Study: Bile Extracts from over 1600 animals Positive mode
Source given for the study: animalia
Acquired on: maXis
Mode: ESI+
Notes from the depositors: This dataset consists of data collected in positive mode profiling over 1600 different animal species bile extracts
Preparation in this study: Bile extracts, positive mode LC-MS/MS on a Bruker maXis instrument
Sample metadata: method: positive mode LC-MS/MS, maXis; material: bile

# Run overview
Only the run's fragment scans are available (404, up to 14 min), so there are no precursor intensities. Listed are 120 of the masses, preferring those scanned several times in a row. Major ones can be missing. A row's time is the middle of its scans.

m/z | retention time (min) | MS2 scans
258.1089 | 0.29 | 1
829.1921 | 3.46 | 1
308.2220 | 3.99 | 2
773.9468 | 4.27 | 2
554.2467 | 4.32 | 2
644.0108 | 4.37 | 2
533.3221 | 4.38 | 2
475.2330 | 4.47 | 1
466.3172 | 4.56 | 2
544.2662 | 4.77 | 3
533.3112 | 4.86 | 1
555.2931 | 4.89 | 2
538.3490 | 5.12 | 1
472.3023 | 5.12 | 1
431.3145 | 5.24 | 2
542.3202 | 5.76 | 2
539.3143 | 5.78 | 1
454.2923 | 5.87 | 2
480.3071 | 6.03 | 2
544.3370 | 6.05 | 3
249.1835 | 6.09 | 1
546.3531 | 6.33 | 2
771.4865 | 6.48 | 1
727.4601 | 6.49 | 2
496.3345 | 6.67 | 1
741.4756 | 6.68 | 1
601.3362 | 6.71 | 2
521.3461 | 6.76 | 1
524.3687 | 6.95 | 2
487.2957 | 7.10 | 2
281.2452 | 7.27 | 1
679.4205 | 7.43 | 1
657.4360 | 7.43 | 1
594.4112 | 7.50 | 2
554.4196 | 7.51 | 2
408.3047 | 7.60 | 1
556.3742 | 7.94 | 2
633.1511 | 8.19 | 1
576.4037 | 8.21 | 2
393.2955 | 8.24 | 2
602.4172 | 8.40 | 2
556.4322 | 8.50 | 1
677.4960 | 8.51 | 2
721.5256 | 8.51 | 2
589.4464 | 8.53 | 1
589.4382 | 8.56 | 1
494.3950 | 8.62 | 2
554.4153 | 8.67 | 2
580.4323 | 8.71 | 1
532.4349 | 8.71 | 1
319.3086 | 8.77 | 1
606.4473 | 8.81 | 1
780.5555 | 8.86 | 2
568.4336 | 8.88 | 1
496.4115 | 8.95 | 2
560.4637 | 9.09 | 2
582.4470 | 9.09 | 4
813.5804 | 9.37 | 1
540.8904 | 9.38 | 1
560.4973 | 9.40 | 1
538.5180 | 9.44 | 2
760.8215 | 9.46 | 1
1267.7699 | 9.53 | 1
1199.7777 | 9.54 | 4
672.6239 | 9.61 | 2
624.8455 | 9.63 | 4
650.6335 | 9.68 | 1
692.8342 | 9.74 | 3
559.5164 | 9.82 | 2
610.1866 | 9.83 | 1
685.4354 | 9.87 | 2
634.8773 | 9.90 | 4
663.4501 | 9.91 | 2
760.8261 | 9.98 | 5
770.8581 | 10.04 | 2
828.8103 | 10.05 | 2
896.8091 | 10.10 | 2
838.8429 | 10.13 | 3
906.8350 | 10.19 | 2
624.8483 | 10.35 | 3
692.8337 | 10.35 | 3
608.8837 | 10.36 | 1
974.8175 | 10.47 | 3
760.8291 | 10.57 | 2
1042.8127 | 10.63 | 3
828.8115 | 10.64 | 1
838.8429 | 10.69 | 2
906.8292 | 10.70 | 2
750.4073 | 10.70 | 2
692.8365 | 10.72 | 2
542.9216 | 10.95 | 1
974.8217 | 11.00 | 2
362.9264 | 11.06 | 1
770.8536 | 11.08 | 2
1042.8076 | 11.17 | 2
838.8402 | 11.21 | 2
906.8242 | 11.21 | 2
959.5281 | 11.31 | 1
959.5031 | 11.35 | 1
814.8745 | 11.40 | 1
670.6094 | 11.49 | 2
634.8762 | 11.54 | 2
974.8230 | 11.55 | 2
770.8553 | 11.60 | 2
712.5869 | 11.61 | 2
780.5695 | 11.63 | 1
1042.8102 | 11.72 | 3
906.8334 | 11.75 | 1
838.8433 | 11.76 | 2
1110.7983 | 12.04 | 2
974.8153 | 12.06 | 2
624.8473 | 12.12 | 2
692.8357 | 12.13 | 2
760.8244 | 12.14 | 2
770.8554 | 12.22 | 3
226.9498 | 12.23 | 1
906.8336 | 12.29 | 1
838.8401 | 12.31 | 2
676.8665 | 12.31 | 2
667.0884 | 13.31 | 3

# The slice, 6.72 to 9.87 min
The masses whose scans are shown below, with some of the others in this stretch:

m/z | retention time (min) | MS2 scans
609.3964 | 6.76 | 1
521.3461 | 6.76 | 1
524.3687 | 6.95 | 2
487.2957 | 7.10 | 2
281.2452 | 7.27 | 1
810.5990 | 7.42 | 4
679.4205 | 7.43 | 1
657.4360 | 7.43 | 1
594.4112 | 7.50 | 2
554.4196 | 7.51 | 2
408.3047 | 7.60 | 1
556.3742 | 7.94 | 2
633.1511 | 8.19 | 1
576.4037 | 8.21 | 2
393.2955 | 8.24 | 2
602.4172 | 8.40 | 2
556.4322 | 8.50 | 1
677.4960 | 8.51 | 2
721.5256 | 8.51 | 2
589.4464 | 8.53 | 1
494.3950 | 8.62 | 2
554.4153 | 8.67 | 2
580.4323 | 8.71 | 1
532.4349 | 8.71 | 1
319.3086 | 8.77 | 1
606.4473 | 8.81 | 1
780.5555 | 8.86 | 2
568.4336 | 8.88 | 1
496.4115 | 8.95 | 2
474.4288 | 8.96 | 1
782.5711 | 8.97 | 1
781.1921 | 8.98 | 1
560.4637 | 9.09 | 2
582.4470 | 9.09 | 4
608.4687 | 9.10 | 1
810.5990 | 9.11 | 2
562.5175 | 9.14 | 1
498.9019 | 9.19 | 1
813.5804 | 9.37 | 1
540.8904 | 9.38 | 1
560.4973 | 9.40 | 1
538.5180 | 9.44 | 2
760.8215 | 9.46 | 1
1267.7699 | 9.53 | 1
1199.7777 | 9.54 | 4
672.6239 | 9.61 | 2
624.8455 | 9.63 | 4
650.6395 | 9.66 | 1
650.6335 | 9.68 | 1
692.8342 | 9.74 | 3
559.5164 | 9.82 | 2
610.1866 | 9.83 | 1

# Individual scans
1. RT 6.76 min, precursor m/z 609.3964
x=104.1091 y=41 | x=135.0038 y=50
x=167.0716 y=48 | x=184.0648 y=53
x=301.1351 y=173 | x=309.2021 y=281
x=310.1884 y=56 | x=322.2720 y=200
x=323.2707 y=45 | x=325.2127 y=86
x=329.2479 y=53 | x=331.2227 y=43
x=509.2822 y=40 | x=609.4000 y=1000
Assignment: Ion formula probably C34H57O9+. This scan alone may not settle the call.

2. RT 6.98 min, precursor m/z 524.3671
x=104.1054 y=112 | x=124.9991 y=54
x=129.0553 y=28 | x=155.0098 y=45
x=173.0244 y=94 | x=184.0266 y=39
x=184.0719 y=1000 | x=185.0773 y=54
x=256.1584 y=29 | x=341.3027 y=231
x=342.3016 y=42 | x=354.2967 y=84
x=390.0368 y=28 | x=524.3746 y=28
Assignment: [M+H]+ of LPC 18:0, C26H54NO7P (rule-based lipid annotation). Branching and the place of the chain on the backbone are not determined.
Peak formulas, by exact mass:
- 104.1054 = C5H14NO+
- 124.9991 = C2H6O4P+
- 155.0098 = C3H8O5P+
- 184.0719 = C5H15NO4P+
- 341.3027 = C21H41O3+
- 342.3016 = C20H40NO3+
- 354.2967 = C21H40NO3+
- 524.3746 = C26H55NO7P+ precursor

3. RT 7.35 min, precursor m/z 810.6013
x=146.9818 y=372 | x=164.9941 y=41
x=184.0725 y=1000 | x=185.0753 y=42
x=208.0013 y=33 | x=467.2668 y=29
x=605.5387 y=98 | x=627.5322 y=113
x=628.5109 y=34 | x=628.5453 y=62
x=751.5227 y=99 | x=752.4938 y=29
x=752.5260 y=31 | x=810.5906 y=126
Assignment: The ion is C44H86NNaO8P+. Class: Glycerophospholipids.
Peak formulas, by exact mass:
- 146.9818 = C2H5NaO4P+
- 751.5227 = C41H77NaO8P+ (C3H9N lost)
- 810.5906 = C44H86NNaO8P+ precursor

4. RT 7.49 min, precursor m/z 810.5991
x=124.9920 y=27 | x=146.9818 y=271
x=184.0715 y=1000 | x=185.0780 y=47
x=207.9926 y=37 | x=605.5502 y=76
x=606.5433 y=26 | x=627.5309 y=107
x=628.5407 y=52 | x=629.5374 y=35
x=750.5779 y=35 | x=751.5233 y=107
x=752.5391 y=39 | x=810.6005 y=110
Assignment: The ion is C44H86NNaO8P+. Class: Glycerophospholipids.
Peak formulas, by exact mass:
- 146.9818 = C2H5NaO4P+
- 185.0780 = C7H14NaO4+
- 751.5233 = C41H77NaO8P+ (C3H9N lost)
- 810.6005 = C44H86NNaO8P+ precursor

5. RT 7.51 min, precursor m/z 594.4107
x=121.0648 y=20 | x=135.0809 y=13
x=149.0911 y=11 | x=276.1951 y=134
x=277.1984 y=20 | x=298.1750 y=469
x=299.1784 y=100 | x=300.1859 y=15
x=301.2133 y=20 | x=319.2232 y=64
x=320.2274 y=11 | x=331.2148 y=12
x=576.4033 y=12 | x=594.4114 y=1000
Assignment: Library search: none. Formula candidates: C37H56NO5+, score 0.49.

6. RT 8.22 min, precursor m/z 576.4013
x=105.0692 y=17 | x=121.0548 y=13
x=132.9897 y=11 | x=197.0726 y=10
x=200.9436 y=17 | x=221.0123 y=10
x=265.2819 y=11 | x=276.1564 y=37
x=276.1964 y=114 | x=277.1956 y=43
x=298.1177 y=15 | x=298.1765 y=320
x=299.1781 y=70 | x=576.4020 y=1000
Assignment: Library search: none. Formula candidates: C30H59NO7P+, score 0.66. The first would be C30H58NO7P as [M+H]+. Assuming C30H59NO7P+: peaks explained: 298.1177 C14H21NO4P+, 277.1956 C21H25+, 276.1964 C17H26NO2+, 276.1564 C16H22NO3+, 105.0692 C8H9+.

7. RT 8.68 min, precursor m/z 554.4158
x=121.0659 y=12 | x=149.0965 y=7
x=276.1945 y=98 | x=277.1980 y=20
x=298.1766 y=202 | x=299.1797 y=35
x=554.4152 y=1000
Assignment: Ion C33H57NNaO4+, likely [M+Na]+ of C33H57NO4; structure open.
Peak formulas, by exact mass:
- 121.0659 = C8H9O+
- 554.4152 = C33H57NNaO4+ precursor

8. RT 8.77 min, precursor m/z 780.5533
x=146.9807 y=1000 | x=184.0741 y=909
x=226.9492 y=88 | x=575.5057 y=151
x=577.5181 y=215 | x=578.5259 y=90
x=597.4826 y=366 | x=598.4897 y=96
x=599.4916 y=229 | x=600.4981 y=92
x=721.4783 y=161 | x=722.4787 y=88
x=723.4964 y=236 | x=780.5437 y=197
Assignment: Ion formula probably C44H79NO8P+. Class: Glycerophospholipids.
Peak formulas, by exact mass:
- 575.5057 = C37H67O4+
- 577.5181 = C37H69O4+
- 598.4897 = C35H69NO4P+
- 600.4981 = C38H66NO4+
- 721.4783 = C41H70O8P+ (C3H9N lost)
- 722.4787 = C40H69NO8P+ (C4H10 lost)
- 723.4964 = C41H72O8P+ (C3H7N lost)
- 780.5437 = C44H79NO8P+ precursor

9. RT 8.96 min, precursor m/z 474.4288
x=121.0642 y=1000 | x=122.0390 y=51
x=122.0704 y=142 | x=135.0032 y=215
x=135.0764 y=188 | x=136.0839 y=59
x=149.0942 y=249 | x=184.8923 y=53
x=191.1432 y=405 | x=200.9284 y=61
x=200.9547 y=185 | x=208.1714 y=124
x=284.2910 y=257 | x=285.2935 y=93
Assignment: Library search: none. Formula candidates: C31H56NO2+, score 0.49.

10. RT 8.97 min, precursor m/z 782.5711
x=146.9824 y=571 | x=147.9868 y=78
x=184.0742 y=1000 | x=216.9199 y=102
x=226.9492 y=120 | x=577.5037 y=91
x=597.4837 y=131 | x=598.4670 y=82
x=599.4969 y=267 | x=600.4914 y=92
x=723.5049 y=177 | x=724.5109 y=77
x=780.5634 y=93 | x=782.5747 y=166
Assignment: Ion C44H81NO8P+, likely [M+H]+ of C44H80NO8P; structure open. This scan alone may not settle the call.
Peak formulas, by exact mass:
- 146.9824 = C4H4O4P+
- 782.5747 = C44H81NO8P+ precursor

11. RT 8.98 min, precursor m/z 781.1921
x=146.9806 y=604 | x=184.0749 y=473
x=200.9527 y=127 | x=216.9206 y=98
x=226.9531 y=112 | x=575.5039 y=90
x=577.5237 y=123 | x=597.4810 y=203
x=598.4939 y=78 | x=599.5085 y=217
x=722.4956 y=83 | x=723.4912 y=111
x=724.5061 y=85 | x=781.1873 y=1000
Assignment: Reads as siloxane background ion. This scan alone may not settle the call.

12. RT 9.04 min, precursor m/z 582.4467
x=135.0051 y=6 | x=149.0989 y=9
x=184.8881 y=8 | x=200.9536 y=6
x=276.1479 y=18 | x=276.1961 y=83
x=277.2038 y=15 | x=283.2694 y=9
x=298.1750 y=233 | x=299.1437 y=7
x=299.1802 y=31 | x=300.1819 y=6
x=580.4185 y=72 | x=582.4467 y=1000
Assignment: Ion C35H61NNaO4+, likely [M+Na]+ of C35H61NO4; structure open.
Peak formulas, by exact mass:
- 276.1961 = C17H26NO2+
- 298.1750 = C17H25NNaO2+
- 582.4467 = C35H61NNaO4+ precursor

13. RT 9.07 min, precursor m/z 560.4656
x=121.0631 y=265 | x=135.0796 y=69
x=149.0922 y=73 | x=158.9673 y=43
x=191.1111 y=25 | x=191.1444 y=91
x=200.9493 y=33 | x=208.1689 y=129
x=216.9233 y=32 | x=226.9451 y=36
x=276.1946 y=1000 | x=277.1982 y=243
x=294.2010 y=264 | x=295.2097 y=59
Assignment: Appears at about the same time as scan 12, and the two masses fit one molecule, C35H61NO4, as [M+Na]+ there and [M+H]+ here. So this ion is probably C35H62NO4+.
Peak formulas, by exact mass:
- 121.0631 = C8H9O+
- 135.0796 = C9H11O+
- 208.1689 = C13H22NO+
- 276.1946 = C17H26NO2+

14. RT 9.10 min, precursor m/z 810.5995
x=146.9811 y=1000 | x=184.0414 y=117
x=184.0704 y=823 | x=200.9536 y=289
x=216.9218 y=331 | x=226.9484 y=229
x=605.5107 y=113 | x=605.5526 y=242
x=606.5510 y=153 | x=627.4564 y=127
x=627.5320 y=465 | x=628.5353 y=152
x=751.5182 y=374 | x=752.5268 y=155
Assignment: Ion formula probably C46H85NO8P+.

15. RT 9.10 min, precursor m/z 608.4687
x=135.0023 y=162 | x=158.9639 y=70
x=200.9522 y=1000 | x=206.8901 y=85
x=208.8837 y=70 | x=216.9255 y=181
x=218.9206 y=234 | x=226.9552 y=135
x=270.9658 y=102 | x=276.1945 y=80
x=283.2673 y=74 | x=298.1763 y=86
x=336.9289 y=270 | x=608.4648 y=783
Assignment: Ion formula probably C32H67NO7P+. This scan alone may not settle the call. Some main peaks are unassigned, so the spectrum may be mixed.

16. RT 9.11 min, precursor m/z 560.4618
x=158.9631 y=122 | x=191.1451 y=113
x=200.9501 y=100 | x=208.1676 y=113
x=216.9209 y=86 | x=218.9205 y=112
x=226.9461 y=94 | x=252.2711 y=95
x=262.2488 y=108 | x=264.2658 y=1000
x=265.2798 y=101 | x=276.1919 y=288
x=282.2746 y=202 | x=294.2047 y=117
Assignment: Appears at about the same time as scan 12, and together they fit one molecule, C35H61NO4, as [M+Na]+ there and [M+H]+ here. The ion is then C35H62NO4+.
Peak formulas, by exact mass:
- 208.1676 = C13H22NO+
- 264.2658 = C18H34N+
- 294.2047 = C17H28NO3+

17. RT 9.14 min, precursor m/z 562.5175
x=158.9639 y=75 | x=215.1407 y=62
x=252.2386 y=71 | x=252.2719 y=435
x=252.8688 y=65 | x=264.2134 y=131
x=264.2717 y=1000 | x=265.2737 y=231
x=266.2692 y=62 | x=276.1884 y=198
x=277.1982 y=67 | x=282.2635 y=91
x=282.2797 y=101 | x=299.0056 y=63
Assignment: The ion is C36H68NO3+. Some main peaks are unassigned, so the spectrum may be mixed.

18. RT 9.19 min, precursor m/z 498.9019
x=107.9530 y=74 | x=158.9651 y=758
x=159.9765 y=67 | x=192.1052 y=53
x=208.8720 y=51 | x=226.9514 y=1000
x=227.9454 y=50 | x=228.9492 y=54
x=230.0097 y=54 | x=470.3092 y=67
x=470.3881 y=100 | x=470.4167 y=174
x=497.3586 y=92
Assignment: Reads as salt cluster ion.

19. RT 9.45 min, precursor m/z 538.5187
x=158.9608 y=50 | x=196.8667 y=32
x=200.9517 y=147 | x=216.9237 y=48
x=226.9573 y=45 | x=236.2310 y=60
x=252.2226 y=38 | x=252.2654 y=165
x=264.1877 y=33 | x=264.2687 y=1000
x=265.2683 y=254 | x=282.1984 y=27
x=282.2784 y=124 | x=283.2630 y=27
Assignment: Lipid: Cer 18:1;O2/16:0 (C34H67NO3, [M+H]+).
Peak formulas, by exact mass:
- 252.2654 = C17H34N+
- 264.2687 = C18H34N+
- 282.2784 = C18H36NO+

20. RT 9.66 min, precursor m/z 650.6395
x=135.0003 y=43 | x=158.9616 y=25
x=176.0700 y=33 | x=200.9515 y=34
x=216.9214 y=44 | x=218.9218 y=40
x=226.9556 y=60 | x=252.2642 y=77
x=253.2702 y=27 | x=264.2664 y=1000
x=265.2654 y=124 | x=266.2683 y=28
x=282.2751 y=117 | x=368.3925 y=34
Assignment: Lipid: Cer 18:1;O2/24:0 (C42H83NO3, [M+H]+). Double-bond positions are not determined.
Peak formulas, by exact mass:
- 264.2664 = C18H34N+

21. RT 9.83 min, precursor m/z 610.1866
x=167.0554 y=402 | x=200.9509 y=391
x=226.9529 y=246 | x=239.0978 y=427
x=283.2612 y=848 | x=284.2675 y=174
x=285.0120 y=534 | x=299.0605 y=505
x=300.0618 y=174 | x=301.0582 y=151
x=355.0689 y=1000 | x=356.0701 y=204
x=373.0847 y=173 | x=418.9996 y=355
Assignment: Reads as siloxane background ion.

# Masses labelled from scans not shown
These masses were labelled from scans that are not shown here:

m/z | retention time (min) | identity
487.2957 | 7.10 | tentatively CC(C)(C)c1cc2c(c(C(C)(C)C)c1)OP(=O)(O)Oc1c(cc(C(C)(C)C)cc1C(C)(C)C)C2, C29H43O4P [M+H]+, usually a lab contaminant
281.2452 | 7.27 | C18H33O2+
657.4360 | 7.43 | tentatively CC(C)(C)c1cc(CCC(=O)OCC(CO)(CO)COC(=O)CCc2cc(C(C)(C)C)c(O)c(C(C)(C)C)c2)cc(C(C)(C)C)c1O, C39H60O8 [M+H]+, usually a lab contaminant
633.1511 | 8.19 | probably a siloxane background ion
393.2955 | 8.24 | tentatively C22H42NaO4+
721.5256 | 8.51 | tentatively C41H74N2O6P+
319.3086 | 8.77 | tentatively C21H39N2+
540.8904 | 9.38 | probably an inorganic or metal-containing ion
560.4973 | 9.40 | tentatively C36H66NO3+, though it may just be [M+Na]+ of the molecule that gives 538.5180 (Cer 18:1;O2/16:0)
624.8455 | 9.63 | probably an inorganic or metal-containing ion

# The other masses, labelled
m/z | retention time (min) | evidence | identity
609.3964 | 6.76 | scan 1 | tentatively C34H57O9+
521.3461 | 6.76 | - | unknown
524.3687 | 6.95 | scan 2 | LPC 18:0, C26H54NO7P [M+H]+
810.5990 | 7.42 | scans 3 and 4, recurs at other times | C44H86NNaO8P+ (perhaps background, or a peak's tail)
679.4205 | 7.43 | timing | probably [M+Na]+ of the molecule that gives 657.4360 (C39H60O8), usually a lab contaminant
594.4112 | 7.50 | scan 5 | unknown
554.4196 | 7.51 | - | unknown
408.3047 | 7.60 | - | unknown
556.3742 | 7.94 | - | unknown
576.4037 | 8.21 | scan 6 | unknown
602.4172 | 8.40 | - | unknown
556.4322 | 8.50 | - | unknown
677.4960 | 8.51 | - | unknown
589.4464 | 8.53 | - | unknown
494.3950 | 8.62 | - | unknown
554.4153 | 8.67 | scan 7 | probably C33H57NO4 [M+Na]+
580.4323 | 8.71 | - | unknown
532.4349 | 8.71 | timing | probably [M+H]+ of the molecule that gives 554.4153 (C33H57NO4)
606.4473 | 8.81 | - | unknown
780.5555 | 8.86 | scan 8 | tentatively C44H79NO8P+
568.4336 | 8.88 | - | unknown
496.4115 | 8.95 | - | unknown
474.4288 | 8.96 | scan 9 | unknown
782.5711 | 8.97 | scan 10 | probably C44H80NO8P [M+H]+
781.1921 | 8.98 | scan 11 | probably a siloxane background ion
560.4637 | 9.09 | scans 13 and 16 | probably C35H61NO4 [M+H]+
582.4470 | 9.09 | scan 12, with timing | probably [M+Na]+ of the molecule that gives 560.4637 (C35H61NO4)
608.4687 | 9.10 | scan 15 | tentatively C32H67NO7P+ (the spectrum may be mixed)
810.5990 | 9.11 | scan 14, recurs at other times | tentatively C46H85NO8P+ (perhaps background, or a peak's tail)
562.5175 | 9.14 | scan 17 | probably C36H68NO3+ (the spectrum may be mixed)
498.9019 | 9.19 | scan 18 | probably a salt cluster ion
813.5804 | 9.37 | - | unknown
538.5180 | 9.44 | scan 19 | Cer 18:1;O2/16:0, C34H67NO3 [M+H]+
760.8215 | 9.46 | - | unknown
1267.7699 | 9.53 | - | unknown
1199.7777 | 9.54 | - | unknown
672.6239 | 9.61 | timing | probably [M+Na]+ of the molecule that gives 650.6395 (Cer 18:1;O2/24:0)
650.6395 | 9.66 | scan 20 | Cer 18:1;O2/24:0, C42H83NO3 [M+H]+
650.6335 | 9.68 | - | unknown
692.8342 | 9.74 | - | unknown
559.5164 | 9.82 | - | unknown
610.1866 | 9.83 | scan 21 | probably a siloxane background ion

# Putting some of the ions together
- At 7.43 min, 2 masses probably come from one molecule, tentatively CC(C)(C)c1cc(CCC(=O)OCC(CO)(CO)COC(=O)CCc2cc(C(C)(C)C)c(O)c(C(C)(C)C)c2)cc(C(C)(C)C)c1O (C39H60O8), usually a lab contaminant: 657.4360 [M+H]+ and 679.4205 [M+Na]+.
- At 8.67 min, 2 masses probably come from one molecule, C33H57NO4: 554.4153 [M+Na]+ and 532.4349 [M+H]+.
- At 9.09 min, 2 masses probably come from one molecule, C35H61NO4: 560.4637 [M+H]+ and 582.4470 [M+Na]+.
- At 9.66 min, 2 masses probably come from one molecule, Cer 18:1;O2/24:0 (C42H83NO3): 650.6395 [M+H]+ and 672.6239 [M+Na]+.